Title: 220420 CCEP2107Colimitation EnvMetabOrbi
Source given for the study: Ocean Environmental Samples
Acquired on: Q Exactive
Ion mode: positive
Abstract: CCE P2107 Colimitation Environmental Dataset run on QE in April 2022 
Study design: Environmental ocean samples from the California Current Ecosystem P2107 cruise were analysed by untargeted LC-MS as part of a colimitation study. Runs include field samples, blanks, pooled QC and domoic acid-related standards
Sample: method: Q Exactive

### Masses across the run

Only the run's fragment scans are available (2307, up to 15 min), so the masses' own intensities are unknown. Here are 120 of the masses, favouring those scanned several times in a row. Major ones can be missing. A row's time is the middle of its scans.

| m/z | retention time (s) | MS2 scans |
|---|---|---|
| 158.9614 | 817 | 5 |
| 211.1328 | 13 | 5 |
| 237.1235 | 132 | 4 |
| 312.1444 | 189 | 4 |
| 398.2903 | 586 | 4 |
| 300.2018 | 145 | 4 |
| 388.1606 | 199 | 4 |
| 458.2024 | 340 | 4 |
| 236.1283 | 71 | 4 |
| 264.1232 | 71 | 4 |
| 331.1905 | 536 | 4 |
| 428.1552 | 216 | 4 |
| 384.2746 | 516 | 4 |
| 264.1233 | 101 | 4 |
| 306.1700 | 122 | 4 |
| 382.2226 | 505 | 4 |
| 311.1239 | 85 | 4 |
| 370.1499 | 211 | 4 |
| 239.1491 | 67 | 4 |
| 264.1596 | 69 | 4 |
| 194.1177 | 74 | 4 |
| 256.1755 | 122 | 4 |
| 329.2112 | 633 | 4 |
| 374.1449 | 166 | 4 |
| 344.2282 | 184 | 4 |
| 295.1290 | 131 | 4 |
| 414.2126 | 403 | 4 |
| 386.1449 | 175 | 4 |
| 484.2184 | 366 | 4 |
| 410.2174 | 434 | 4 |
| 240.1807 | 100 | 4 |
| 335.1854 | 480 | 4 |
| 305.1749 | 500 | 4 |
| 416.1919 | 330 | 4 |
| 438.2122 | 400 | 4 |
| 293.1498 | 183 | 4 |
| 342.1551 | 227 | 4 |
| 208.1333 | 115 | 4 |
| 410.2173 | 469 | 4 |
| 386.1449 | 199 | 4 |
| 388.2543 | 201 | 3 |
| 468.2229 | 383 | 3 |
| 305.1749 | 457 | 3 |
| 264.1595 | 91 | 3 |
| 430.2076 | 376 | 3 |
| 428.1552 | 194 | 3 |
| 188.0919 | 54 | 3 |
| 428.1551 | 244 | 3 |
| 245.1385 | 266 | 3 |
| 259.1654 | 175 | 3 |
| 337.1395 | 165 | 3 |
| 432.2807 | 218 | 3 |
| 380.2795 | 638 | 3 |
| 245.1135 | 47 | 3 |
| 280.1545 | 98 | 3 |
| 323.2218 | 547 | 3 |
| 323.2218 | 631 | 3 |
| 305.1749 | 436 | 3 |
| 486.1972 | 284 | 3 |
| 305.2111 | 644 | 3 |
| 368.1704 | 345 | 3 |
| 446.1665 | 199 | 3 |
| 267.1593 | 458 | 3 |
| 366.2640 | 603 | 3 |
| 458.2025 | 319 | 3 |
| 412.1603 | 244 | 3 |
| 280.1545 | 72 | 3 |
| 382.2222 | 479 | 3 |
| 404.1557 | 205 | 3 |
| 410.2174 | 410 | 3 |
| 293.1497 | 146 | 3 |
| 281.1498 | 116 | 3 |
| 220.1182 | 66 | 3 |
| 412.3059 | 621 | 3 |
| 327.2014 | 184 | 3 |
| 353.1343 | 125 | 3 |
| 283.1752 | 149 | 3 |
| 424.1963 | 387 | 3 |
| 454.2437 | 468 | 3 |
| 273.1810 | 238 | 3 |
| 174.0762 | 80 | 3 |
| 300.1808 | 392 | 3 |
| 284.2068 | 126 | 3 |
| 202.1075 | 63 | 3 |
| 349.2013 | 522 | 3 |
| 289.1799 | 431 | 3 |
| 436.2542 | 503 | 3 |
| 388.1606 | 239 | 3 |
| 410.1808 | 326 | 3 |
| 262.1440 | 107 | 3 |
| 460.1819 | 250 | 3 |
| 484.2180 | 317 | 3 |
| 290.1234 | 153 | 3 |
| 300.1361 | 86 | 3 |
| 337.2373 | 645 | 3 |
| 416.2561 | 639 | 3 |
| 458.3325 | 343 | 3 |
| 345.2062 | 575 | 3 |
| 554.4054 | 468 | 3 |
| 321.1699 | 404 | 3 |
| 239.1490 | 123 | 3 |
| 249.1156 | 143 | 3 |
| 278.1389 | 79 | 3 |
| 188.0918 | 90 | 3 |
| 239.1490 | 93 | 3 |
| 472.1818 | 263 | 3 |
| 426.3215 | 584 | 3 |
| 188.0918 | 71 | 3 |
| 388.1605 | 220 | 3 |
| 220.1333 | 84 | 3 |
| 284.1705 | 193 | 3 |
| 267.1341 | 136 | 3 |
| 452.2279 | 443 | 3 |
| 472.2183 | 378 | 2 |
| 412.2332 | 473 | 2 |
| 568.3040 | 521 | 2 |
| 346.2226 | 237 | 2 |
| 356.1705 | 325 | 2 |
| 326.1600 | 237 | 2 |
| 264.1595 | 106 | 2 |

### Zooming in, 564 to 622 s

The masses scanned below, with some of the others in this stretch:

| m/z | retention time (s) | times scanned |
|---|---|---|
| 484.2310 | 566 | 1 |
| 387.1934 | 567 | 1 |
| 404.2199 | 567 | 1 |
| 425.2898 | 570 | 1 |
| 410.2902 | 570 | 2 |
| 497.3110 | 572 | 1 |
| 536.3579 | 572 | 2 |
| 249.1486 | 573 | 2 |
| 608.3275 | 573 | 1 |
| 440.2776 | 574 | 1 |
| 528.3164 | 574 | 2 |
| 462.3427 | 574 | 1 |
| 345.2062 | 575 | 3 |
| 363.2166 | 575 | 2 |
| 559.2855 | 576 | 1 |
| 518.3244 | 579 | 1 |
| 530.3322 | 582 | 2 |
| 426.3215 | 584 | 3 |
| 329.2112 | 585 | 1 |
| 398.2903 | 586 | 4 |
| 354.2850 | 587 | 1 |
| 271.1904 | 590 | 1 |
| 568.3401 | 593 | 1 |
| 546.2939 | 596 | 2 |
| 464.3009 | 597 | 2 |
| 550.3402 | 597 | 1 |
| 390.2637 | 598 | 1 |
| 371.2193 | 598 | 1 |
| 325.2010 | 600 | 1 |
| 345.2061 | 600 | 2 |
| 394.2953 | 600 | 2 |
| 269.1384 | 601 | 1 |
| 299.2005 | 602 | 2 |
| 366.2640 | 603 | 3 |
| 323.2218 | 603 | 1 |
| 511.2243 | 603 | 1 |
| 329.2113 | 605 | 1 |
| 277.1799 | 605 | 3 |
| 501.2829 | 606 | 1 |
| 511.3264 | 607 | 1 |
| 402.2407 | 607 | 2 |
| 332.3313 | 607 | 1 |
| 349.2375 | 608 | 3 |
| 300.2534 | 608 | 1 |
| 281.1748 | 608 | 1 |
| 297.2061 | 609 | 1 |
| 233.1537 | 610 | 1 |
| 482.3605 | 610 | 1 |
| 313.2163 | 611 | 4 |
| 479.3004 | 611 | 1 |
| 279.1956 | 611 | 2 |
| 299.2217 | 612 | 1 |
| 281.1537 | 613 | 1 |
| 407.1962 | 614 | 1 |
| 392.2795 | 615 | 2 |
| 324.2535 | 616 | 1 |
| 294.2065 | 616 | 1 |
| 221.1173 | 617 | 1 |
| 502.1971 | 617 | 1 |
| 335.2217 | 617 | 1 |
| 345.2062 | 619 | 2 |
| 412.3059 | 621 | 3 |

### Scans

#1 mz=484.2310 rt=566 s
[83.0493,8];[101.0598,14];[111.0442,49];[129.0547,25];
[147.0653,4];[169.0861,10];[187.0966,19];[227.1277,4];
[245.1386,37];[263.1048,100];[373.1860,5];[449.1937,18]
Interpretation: Tentative composition C22H39KNO8+. Another ion of the same compound would help confirm this.
Peak assignments:
83.0493 C5H7O+
101.0598 C5H9O2+
111.0442 C6H7O2+
129.0547 C6H9O3+
147.0653 C6H11O4+
169.0861 C9H13O3+
187.0966 C9H15O4+
227.1277 C12H19O4+
245.1386 C12H21O5+
263.1048 C13H20KO3+
373.1860 C18H29O8+ loss of C4H10KN
449.1937 C22H34KO7+ loss of H2O + NH3

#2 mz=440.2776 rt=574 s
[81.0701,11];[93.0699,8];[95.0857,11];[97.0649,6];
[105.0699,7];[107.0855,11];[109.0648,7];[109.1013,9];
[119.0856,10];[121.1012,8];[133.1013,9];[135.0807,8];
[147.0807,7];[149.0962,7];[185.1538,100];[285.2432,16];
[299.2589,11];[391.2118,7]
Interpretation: Tentative composition C20H43NO7P+.
Peak assignments:
81.0701 C6H9+
93.0699 C7H9+
95.0857 C7H11+
97.0649 C6H9O+
105.0699 C8H9+
107.0855 C8H11+
109.0648 C7H9O+
109.1013 C8H13+
119.0856 C9H11+
121.1012 C9H13+
135.0807 C9H11O+
147.0807 C10H11O+
149.0962 C10H13O+
185.1538 C11H21O2+
285.2432 C17H33O3+ loss of C3H10NO4P
299.2589 C18H35O3+ loss of C2H8NO4P

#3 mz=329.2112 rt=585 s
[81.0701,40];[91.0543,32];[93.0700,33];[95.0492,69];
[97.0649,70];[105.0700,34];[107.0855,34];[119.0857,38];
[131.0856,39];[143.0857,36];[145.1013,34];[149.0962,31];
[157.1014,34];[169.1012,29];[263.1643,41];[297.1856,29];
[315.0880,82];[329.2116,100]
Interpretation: Composition C21H29O3+; not identified further.
Peak assignments:
81.0701 C6H9+
91.0543 C7H7+
93.0700 C7H9+
95.0492 C6H7O+
97.0649 C6H9O+
105.0700 C8H9+
107.0855 C8H11+
119.0857 C9H11+
131.0856 C10H11+ loss of C11H18O3
143.0857 C11H11+ loss of C10H18O3
145.1013 C11H13+ loss of C10H16O3
149.0962 C10H13O+ loss of C11H16O2
157.1014 C12H13+ loss of C9H16O3
169.1012 C13H13+ loss of C8H16O3
263.1643 C16H23O3+ loss of C5H6
297.1856 C20H25O2+ loss of CH4O
329.2116 C21H29O3+ (precursor)

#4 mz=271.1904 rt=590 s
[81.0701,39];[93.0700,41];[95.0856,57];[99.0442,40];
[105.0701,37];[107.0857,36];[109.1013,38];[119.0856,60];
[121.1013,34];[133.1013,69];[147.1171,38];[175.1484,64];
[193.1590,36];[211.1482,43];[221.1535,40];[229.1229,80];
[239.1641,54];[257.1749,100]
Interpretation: Likely formula C15H26O4 ([M+H]+, ion C15H27O4+).
Peak assignments:
81.0701 C6H9+ loss of C9H18O4
93.0700 C7H9+ loss of C8H18O4
95.0856 C7H11+ loss of C8H16O4
99.0442 C5H7O2+ loss of C10H20O2
105.0701 C8H9+
107.0857 C8H11+ loss of C7H16O4
109.1013 C8H13+ loss of C7H14O4
119.0856 C9H11+
121.1013 C9H13+ loss of C6H14O4
147.1171 C11H15+
175.1484 C13H19+
193.1590 C13H21O+ loss of C2H6O3
221.1535 C14H21O2+
239.1641 C14H23O3+ loss of CH4O
257.1749 C14H25O4+ loss of CH2

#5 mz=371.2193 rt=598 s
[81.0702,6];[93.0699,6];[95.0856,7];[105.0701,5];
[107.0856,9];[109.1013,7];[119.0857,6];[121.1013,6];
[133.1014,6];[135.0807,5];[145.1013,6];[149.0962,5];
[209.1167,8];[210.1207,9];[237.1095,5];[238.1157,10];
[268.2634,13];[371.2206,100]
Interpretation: Likely formula C21H32O4 ([M+Na]+, ion C21H32NaO4+). Another ion of the same compound would help confirm this.
Peak assignments:
81.0702 C6H9+
93.0699 C7H9+
95.0856 C7H11+
105.0701 C8H9+
107.0856 C8H11+
109.1013 C8H13+
119.0857 C9H11+
121.1013 C9H13+
135.0807 C9H11O+
145.1013 C11H13+
149.0962 C10H13O+
209.1167 C12H17O3+ loss of C9H15NaO
237.1095 C11H18NaO4+ loss of C10H14
371.2206 C21H32NaO4+ (precursor)

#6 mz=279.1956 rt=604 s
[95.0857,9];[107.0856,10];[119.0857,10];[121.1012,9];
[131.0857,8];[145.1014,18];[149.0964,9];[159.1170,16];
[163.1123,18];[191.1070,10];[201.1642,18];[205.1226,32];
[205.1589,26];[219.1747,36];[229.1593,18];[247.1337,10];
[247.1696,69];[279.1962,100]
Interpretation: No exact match. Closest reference: Methyl jasmonate, CCC=CCC1C(=O)CCC1CC(=O)OC ([M+H]+ 225.1485), shifted by +54.0470 (+C4H6). Ion C17H27O3+, neutral C17H26O3. The scaffold is a hypothesis.
Peak assignments:
95.0857 C7H11+ loss of C10H16O3
107.0856 C8H11+ loss of C9H16O3
119.0857 C9H11+ loss of C8H16O3
121.1012 C9H13+ loss of C8H14O3
131.0857 C10H11+ loss of C7H16O3
145.1014 C11H13+ loss of C6H14O3
149.0964 C10H13O+ loss of C7H14O2
159.1170 C12H15+ loss of C5H12O3
163.1123 C11H15O+ loss of C6H12O2
191.1070 C12H15O2+ loss of C5H12O
201.1642 C15H21+ loss of C2H6O3
205.1226 C13H17O2+ loss of C4H10O
205.1589 C14H21O+ loss of C3H6O2
219.1747 C15H23O+ loss of C2H4O2
229.1593 C16H21O+
247.1696 C16H23O2+ loss of CH4O
279.1962 C17H27O3+ (precursor)

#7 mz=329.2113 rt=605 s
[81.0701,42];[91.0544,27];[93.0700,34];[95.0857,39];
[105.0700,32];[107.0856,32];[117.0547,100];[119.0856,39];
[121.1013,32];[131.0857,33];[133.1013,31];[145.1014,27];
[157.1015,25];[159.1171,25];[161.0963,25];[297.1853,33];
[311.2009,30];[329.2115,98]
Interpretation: Composition C21H29O3+; not identified further.
Peak assignments:
81.0701 C6H9+
91.0544 C7H7+
93.0700 C7H9+
95.0857 C7H11+
105.0700 C8H9+
107.0856 C8H11+
117.0547 C5H9O3+
119.0856 C9H11+
121.1013 C9H13+
131.0857 C10H11+ loss of C11H18O3
145.1014 C11H13+ loss of C10H16O3
157.1015 C12H13+ loss of C9H16O3
159.1171 C12H15+ loss of C9H14O3
161.0963 C11H13O+ loss of C10H16O2
297.1853 C20H25O2+ loss of CH4O
311.2009 C21H27O2+ loss of H2O
329.2115 C21H29O3+ (precursor)

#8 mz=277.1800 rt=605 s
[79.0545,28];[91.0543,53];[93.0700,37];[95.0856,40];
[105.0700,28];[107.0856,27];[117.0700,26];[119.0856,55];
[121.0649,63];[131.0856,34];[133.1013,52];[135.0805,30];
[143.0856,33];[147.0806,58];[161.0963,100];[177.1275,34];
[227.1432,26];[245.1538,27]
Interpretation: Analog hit: 4-Androsten-11beta-ol-3,17-dione | CC12CC(O)C3C(CCC4=CC(=O)CCC43C)C1CCC2=O | [M+H]+ | delta -26.0157 | -C2H2. Likely C17H24O3, observed as [M+H]+. Treat the relationship as a lead only.
Peak assignments:
79.0545 C6H7+ loss of C11H18O3
91.0543 C7H7+ loss of C10H18O3
93.0700 C7H9+ loss of C10H16O3
95.0856 C7H11+ loss of C10H14O3
105.0700 C8H9+ loss of C9H16O3
107.0856 C8H11+ loss of C9H14O3
117.0700 C9H9+ loss of C8H16O3
119.0856 C9H11+ loss of C8H14O3
121.0649 C8H9O+ loss of C9H16O2
131.0856 C10H11+ loss of C7H14O3
135.0805 C9H11O+ loss of C8H14O2
143.0856 C11H11+ loss of C6H14O3
147.0806 C10H11O+ loss of C7H14O2
161.0963 C11H13O+ loss of C6H12O2

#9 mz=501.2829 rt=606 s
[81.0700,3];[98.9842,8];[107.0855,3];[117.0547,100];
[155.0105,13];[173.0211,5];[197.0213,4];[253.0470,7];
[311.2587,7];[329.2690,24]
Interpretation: A weak lead: LPG 16:0;O, C22H45O10P, [M+H]+.
Peak assignments:
98.9842 H4O4P+
117.0547 C5H9O3+
155.0105 C3H8O5P+
173.0211 C3H10O6P+
253.0470 C8H14O7P+
311.2587 C19H35O3+
329.2690 C19H37O4+ loss of C3H9O6P

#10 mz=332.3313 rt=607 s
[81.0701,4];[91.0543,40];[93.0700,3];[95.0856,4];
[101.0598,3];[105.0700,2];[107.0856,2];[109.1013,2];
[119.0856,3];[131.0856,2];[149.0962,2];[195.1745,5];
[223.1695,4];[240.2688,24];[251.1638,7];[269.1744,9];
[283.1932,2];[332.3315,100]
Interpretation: Likely Benzyl-dimethyl-tetradecylammonium, CCCCCCCCCCCCCC[N+](C)(C)Cc1ccccc1 or a close isomer (C23H42N, [M]+).
Peak assignments:
81.0701 C6H9+
91.0543 C7H7+
93.0700 C7H9+
95.0856 C7H11+
105.0700 C8H9+
107.0856 C8H11+
109.1013 C8H13+
119.0856 C9H11+
131.0856 C10H11+
240.2688 C16H34N+ loss of C7H8
332.3315 C23H42N+ (precursor)
Structure candidates for C23H42N [M]+, most likely first:
Benzyl-dimethyl-tetradecylammonium, CCCCCCCCCCCCCC[N+](C)(C)Cc1ccccc1 18%
something else 82%

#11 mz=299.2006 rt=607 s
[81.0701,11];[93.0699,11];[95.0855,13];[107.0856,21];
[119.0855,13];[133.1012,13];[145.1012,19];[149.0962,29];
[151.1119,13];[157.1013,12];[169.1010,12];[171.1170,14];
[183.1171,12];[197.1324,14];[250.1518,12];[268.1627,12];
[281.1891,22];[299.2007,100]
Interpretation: Composition C20H27O2+; not identified further.
Peak assignments:
81.0701 C6H9+
93.0699 C7H9+
95.0855 C7H11+
107.0856 C8H11+ loss of C12H16O2
119.0855 C9H11+ loss of C11H16O2
145.1012 C11H13+ loss of C9H14O2
149.0962 C10H13O+ loss of C10H14O
151.1119 C10H15O+ loss of C10H12O
157.1013 C12H13+ loss of C8H14O2
169.1010 C13H13+ loss of C7H14O2
171.1170 C13H15+ loss of C7H12O2
183.1171 C14H15+ loss of C6H12O2
197.1324 C15H17+ loss of C5H10O2
299.2007 C20H27O2+ (precursor)
Structure candidates for C20H28O3 [M+H-H2O]+, most likely first:
CCC=CCC1C(=O)C=CC1CC=CCC=CCCCC(=O)O 19%
CC=CC1CC2OC2C1C=CCC=CCC=CCCCC(=O)O 5%
16-(3-ethyloxiren-2-yl)hexadeca-5,8,11,14-tetraenoic acid, CCC1=C(CC=CCC=CCC=CCC=CCCCC(=O)O)O1 5%
CCC=CC=COC=CC=CCC=CCC=CCCCC(=O)O 5%
CCC1OC(=O)CCCC=CCC=CCC=CC2C1CC1OC12 4%
something else 62%

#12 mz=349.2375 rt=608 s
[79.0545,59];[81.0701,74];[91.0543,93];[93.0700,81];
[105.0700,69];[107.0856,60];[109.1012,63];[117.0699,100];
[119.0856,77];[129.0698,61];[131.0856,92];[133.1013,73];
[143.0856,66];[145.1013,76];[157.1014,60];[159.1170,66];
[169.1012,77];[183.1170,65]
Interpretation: Likely formula C21H32O4 ([M+H]+, ion C21H33O4+).
Peak assignments:
79.0545 C6H7+
81.0701 C6H9+
91.0543 C7H7+
93.0700 C7H9+
105.0700 C8H9+
107.0856 C8H11+
109.1012 C8H13+
117.0699 C9H9+
119.0856 C9H11+
129.0698 C10H9+
131.0856 C10H11+
143.0856 C11H11+
145.1013 C11H13+
157.1014 C12H13+ loss of C9H20O4
159.1170 C12H15+ loss of C9H18O4
169.1012 C13H13+
183.1170 C14H15+

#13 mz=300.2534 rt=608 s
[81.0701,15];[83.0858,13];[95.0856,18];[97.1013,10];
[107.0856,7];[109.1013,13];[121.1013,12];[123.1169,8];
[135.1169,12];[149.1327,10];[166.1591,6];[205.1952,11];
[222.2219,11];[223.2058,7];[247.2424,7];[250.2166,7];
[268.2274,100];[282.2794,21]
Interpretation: Likely formula C17H33NO3 ([M+H]+, ion C17H34NO3+).
Peak assignments:
81.0701 C6H9+
83.0858 C6H11+
95.0856 C7H11+
97.1013 C7H13+
107.0856 C8H11+
109.1013 C8H13+ loss of C9H21NO3
121.1013 C9H13+
123.1169 C9H15+ loss of C8H19NO3
135.1169 C10H15+
149.1327 C11H17+
166.1591 C11H20N+ loss of C6H14O3
205.1952 C15H25+
222.2219 C15H28N+ loss of C2H6O3
223.2058 C15H27O+ loss of C2H7NO2
250.2166 C16H28NO+
268.2274 C16H30NO2+ loss of CH4O

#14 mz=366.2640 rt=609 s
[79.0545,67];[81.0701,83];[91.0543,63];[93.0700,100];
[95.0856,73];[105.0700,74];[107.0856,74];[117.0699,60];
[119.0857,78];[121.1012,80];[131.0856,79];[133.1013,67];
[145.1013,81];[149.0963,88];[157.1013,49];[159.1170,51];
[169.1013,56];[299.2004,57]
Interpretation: Appears at about the same time as scan 5, and together they fit one molecule, C21H32O4, as [M+Na]+ there and [M+NH4]+ here. That would make the ion C21H36NO4+.
Peak assignments:
79.0545 C6H7+
81.0701 C6H9+
91.0543 C7H7+
93.0700 C7H9+
95.0856 C7H11+
105.0700 C8H9+
107.0856 C8H11+
117.0699 C9H9+
119.0857 C9H11+
121.1012 C9H13+
131.0856 C10H11+
145.1013 C11H13+
149.0963 C10H13O+
157.1013 C12H13+
159.1170 C12H15+
169.1013 C13H13+
299.2004 C20H27O2+

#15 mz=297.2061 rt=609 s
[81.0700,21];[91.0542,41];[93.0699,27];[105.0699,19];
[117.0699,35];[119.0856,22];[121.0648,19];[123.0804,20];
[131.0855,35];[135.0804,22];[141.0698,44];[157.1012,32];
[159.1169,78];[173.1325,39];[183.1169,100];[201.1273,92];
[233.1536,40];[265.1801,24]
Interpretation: Likely formula C17H28O4 ([M+H]+, ion C17H29O4+).
Peak assignments:
81.0700 C6H9+
91.0542 C7H7+
93.0699 C7H9+
105.0699 C8H9+ loss of C9H20O4
117.0699 C9H9+
119.0856 C9H11+ loss of C8H18O4
121.0648 C8H9O+ loss of C9H20O3
123.0804 C8H11O+ loss of C9H18O3
131.0855 C10H11+
135.0804 C9H11O+ loss of C8H18O3
141.0698 C11H9+
157.1012 C12H13+
159.1169 C12H15+
183.1169 C14H15+
201.1273 C14H17O+
233.1536 C15H21O2+
265.1801 C16H25O3+ loss of CH4O
Structure candidates for C17H28O4 [M+H]+, most likely first:
COC(=O)CCCC=CCC=CCC=CCC(OC)OC (in silico) 15%
something else 85%

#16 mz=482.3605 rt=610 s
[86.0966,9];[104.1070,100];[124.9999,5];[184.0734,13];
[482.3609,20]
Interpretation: Probably LPC O-16:0, C24H52NO6P, as [M+H]+.
Peak assignments:
86.0966 C5H12N+
104.1070 C5H14NO+
124.9999 C2H6O4P+
184.0734 C5H15NO4P+
482.3609 C24H53NO6P+ (precursor)

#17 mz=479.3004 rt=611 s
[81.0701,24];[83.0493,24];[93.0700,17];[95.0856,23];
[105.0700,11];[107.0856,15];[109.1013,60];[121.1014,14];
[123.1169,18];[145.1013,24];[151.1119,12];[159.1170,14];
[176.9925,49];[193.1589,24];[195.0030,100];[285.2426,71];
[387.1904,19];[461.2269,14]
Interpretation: Composition C27H43O7+; not identified further.
Peak assignments:
81.0701 C6H9+
83.0493 C5H7O+
93.0700 C7H9+
95.0856 C7H11+
105.0700 C8H9+
107.0856 C8H11+
109.1013 C8H13+
121.1014 C9H13+
123.1169 C9H15+
145.1013 C11H13+
151.1119 C10H15O+
159.1170 C12H15+
193.1589 C13H21O+
285.2426 C17H33O3+ loss of C10H10O4

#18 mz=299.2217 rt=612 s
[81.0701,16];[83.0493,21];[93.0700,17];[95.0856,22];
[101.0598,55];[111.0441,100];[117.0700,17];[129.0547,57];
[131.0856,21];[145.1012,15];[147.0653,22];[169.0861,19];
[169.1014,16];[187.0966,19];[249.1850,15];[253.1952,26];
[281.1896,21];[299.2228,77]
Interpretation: Likely formula C17H30O4 ([M+H]+, ion C17H31O4+). Likely class: Fatty Acyls.
Peak assignments:
81.0701 C6H9+
83.0493 C5H7O+
93.0700 C7H9+
95.0856 C7H11+
101.0598 C5H9O2+ loss of C12H22O2
111.0441 C6H7O2+ loss of C11H24O2
117.0700 C9H9+
129.0547 C6H9O3+ loss of C11H22O
131.0856 C10H11+
145.1012 C11H13+
147.0653 C6H11O4+ loss of C11H20
169.0861 C9H13O3+ loss of C8H18O
187.0966 C9H15O4+ loss of C8H16
249.1850 C16H25O2+
299.2228 C17H31O4+ (precursor)

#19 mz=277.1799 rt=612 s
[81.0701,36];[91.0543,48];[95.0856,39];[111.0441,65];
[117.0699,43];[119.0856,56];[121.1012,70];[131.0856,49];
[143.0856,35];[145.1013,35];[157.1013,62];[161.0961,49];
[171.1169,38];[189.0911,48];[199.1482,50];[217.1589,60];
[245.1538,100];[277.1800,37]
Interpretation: Composition C17H25O3+; not identified further.
Peak assignments:
81.0701 C6H9+ loss of C11H16O3
91.0543 C7H7+ loss of C10H18O3
95.0856 C7H11+ loss of C10H14O3
111.0441 C6H7O2+ loss of C11H18O
117.0699 C9H9+ loss of C8H16O3
119.0856 C9H11+ loss of C8H14O3
121.1012 C9H13+ loss of C8H12O3
131.0856 C10H11+ loss of C7H14O3
143.0856 C11H11+ loss of C6H14O3
145.1013 C11H13+ loss of C6H12O3
157.1013 C12H13+ loss of C5H12O3
161.0961 C11H13O+ loss of C6H12O2
171.1169 C13H15+ loss of C4H10O3
189.0911 C12H13O2+ loss of C5H12O
199.1482 C15H19+ loss of C2H6O3
217.1589 C15H21O+ loss of C2H4O2
245.1538 C16H21O2+ loss of CH4O
277.1800 C17H25O3+ (precursor)

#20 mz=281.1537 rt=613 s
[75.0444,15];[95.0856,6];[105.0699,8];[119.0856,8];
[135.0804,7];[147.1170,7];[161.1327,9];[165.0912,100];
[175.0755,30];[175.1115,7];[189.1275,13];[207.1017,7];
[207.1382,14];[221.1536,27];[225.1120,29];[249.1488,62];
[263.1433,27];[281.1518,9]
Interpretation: Likely formula C19H20O2 ([M+H]+, ion C19H21O2+).
Peak assignments:
75.0444 C3H7O2+
95.0856 C7H11+ loss of C12H10O2
105.0699 C8H9+ loss of C11H12O2
119.0856 C9H11+ loss of C10H10O2
135.0804 C9H11O+ loss of C10H10O
147.1170 C11H15+ loss of C8H6O2
161.1327 C12H17+ loss of C7H4O2
165.0912 C10H13O2+ loss of C9H8
175.0755 C11H11O2+ loss of C8H10
175.1115 C12H15O+ loss of C7H6O
189.1275 C13H17O+ loss of C6H4O
263.1433 C19H19O+ loss of H2O
281.1518 C19H21O2+ (precursor)

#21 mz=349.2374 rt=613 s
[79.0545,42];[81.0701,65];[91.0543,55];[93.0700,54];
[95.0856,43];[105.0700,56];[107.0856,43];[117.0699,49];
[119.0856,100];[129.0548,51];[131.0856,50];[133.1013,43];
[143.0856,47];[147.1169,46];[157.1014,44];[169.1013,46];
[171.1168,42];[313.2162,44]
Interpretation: Composition C21H33O4+; not identified further.
Peak assignments:
79.0545 C6H7+
81.0701 C6H9+
91.0543 C7H7+
93.0700 C7H9+
95.0856 C7H11+
105.0700 C8H9+
107.0856 C8H11+
117.0699 C9H9+
119.0856 C9H11+
129.0548 C6H9O3+
131.0856 C10H11+
143.0856 C11H11+
147.1169 C11H15+
157.1014 C12H13+ loss of C9H20O4
169.1013 C13H13+
171.1168 C13H15+ loss of C8H18O4
313.2162 C21H29O2+ loss of 2 H2O

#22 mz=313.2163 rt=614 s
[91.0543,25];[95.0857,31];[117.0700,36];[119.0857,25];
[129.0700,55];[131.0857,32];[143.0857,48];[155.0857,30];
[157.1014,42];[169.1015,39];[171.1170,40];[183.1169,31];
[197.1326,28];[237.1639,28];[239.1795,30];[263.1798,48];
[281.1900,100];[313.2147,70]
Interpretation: Composition C21H29O2+; not identified further.
Peak assignments:
91.0543 C7H7+
95.0857 C7H11+
117.0700 C9H9+ loss of C12H20O2
119.0857 C9H11+ loss of C12H18O2
129.0700 C10H9+ loss of C11H20O2
131.0857 C10H11+ loss of C11H18O2
143.0857 C11H11+ loss of C10H18O2
155.0857 C12H11+ loss of C9H18O2
157.1014 C12H13+ loss of C9H16O2
169.1015 C13H13+ loss of C8H16O2
171.1170 C13H15+ loss of C8H14O2
183.1169 C14H15+ loss of C7H14O2
197.1326 C15H17+ loss of C6H12O2
237.1639 C18H21+ loss of C3H8O2
239.1795 C18H23+ loss of C3H6O2
263.1798 C20H23+
281.1900 C20H25O+ loss of CH4O
313.2147 C21H29O2+ (precursor)

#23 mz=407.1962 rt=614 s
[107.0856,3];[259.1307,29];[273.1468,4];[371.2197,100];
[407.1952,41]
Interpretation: Likely formula C21H33ClO4 ([M+Na]+, ion C21H33ClNaO4+).
Peak assignments:
259.1307 C14H20NaO3+ loss of C7H13ClO
371.2197 C21H32NaO4+ loss of HCl
407.1952 C21H33ClNaO4+ (precursor)
Structure candidates for C21H33ClO4 [M+Na]+, most likely first:
O=C(O)CCCC=CCC1C(Cl)CC(O)C1C=CC(O)C1CCCCC1 23%
COC(=O)CCCCCCC1C(Cl)CC(O)C1C#CC1(O)CCCCC1 9%
something else 68%

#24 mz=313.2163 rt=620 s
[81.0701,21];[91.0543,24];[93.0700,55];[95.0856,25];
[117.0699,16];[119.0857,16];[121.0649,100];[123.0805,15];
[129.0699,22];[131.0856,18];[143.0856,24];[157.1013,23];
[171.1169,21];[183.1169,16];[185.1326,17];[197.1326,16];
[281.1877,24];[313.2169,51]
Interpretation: Composition C21H29O2+; not identified further.
Peak assignments:
81.0701 C6H9+
91.0543 C7H7+
93.0700 C7H9+
95.0856 C7H11+
117.0699 C9H9+ loss of C12H20O2
119.0857 C9H11+ loss of C12H18O2
121.0649 C8H9O+ loss of C13H20O
123.0805 C8H11O+ loss of C13H18O
129.0699 C10H9+ loss of C11H20O2
131.0856 C10H11+ loss of C11H18O2
143.0856 C11H11+ loss of C10H18O2
157.1013 C12H13+ loss of C9H16O2
171.1169 C13H15+ loss of C8H14O2
183.1169 C14H15+ loss of C7H14O2
185.1326 C14H17+ loss of C7H12O2
197.1326 C15H17+ loss of C6H12O2
313.2169 C21H29O2+ (precursor)

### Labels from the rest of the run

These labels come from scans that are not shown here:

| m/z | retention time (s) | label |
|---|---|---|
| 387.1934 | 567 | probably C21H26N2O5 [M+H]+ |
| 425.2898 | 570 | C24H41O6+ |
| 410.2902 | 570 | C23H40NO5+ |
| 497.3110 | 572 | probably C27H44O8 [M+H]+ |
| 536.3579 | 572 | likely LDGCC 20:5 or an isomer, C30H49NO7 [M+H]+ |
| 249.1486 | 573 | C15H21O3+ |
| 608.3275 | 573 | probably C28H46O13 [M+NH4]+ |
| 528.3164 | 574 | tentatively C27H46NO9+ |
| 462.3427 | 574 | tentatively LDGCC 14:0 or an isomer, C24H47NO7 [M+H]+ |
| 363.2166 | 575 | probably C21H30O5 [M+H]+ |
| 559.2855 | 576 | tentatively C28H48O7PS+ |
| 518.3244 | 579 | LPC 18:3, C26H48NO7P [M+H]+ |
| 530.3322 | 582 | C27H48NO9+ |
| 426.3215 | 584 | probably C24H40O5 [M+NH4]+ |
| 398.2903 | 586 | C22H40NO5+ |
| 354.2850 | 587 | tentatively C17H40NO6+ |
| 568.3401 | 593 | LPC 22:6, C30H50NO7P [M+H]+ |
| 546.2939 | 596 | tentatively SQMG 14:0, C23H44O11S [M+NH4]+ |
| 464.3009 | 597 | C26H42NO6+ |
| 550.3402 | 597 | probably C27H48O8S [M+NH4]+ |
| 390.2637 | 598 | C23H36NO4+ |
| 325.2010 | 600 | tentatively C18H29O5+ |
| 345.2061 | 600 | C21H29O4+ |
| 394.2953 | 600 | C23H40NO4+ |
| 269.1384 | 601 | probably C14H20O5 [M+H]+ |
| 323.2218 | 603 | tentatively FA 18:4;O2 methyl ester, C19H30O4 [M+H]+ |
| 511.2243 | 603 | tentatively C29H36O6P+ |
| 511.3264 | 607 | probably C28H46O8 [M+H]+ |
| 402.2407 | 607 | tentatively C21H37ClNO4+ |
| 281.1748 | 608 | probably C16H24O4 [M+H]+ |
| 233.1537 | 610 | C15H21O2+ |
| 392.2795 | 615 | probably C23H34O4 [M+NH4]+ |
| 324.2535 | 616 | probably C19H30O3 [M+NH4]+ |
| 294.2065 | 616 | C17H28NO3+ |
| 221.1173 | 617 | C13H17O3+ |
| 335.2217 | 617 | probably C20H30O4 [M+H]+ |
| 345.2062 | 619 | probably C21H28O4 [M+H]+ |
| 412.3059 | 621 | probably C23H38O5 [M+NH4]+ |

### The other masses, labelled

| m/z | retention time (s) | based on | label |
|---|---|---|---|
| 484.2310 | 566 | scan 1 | tentatively C22H39KNO8+ |
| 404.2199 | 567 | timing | probably [M+NH4]+ of the molecule that gives 387.1934 (C21H26N2O5) |
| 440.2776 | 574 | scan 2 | tentatively C20H43NO7P+ |
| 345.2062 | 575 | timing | probably [M+H-H2O]+ of the molecule that gives 363.2166 (C21H30O5) |
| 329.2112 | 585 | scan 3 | C21H29O3+ |
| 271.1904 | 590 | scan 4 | probably C15H26O4 [M+H]+ |
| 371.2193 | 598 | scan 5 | probably C21H32O4 [M+Na]+ |
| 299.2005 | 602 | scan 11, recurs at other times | C20H27O2+ (perhaps background, or a peak's tail) |
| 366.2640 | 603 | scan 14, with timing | probably [M+NH4]+ of the molecule that gives 371.2193 (C21H32O4) |
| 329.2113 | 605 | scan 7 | C21H29O3+ |
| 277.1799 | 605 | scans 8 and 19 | probably C17H24O3 [M+H]+ |
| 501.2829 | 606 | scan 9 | tentatively LPG 16:0;O, C22H45O10P [M+H]+ |
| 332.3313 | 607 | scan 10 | likely Benzyl-dimethyl-tetradecylammonium or an isomer, C23H42N [M]+, usually a lab contaminant |
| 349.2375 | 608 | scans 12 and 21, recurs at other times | probably C21H32O4 [M+H]+ (perhaps background, or a peak's tail) |
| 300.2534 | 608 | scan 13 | probably C17H33NO3 [M+H]+ |
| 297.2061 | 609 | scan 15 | probably C17H28O4 [M+H]+ |
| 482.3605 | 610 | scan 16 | likely LPC O-16:0, C24H52NO6P [M+H]+ |
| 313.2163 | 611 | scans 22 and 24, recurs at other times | C21H29O2+ (perhaps background, or a peak's tail) |
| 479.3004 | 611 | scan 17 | C27H43O7+ |
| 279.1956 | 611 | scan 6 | probably C17H26O3 [M+H]+ |
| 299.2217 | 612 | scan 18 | probably C17H30O4 [M+H]+ |
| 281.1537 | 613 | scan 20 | probably C19H20O2 [M+H]+ |
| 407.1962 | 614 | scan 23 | probably C21H33ClO4 [M+Na]+ |
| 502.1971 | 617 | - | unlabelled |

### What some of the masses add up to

- At 567 s, 2 masses probably come from one molecule, C21H26N2O5: 387.1934 [M+H]+ and 404.2199 [M+NH4]+.
- At 575 s, 2 masses probably come from one molecule, C21H30O5: 363.2166 [M+H]+ and 345.2062 [M+H-H2O]+.
- At 598 s, 2 masses probably come from one molecule, C21H32O4: 371.2193 [M+Na]+ and 366.2640 [M+NH4]+.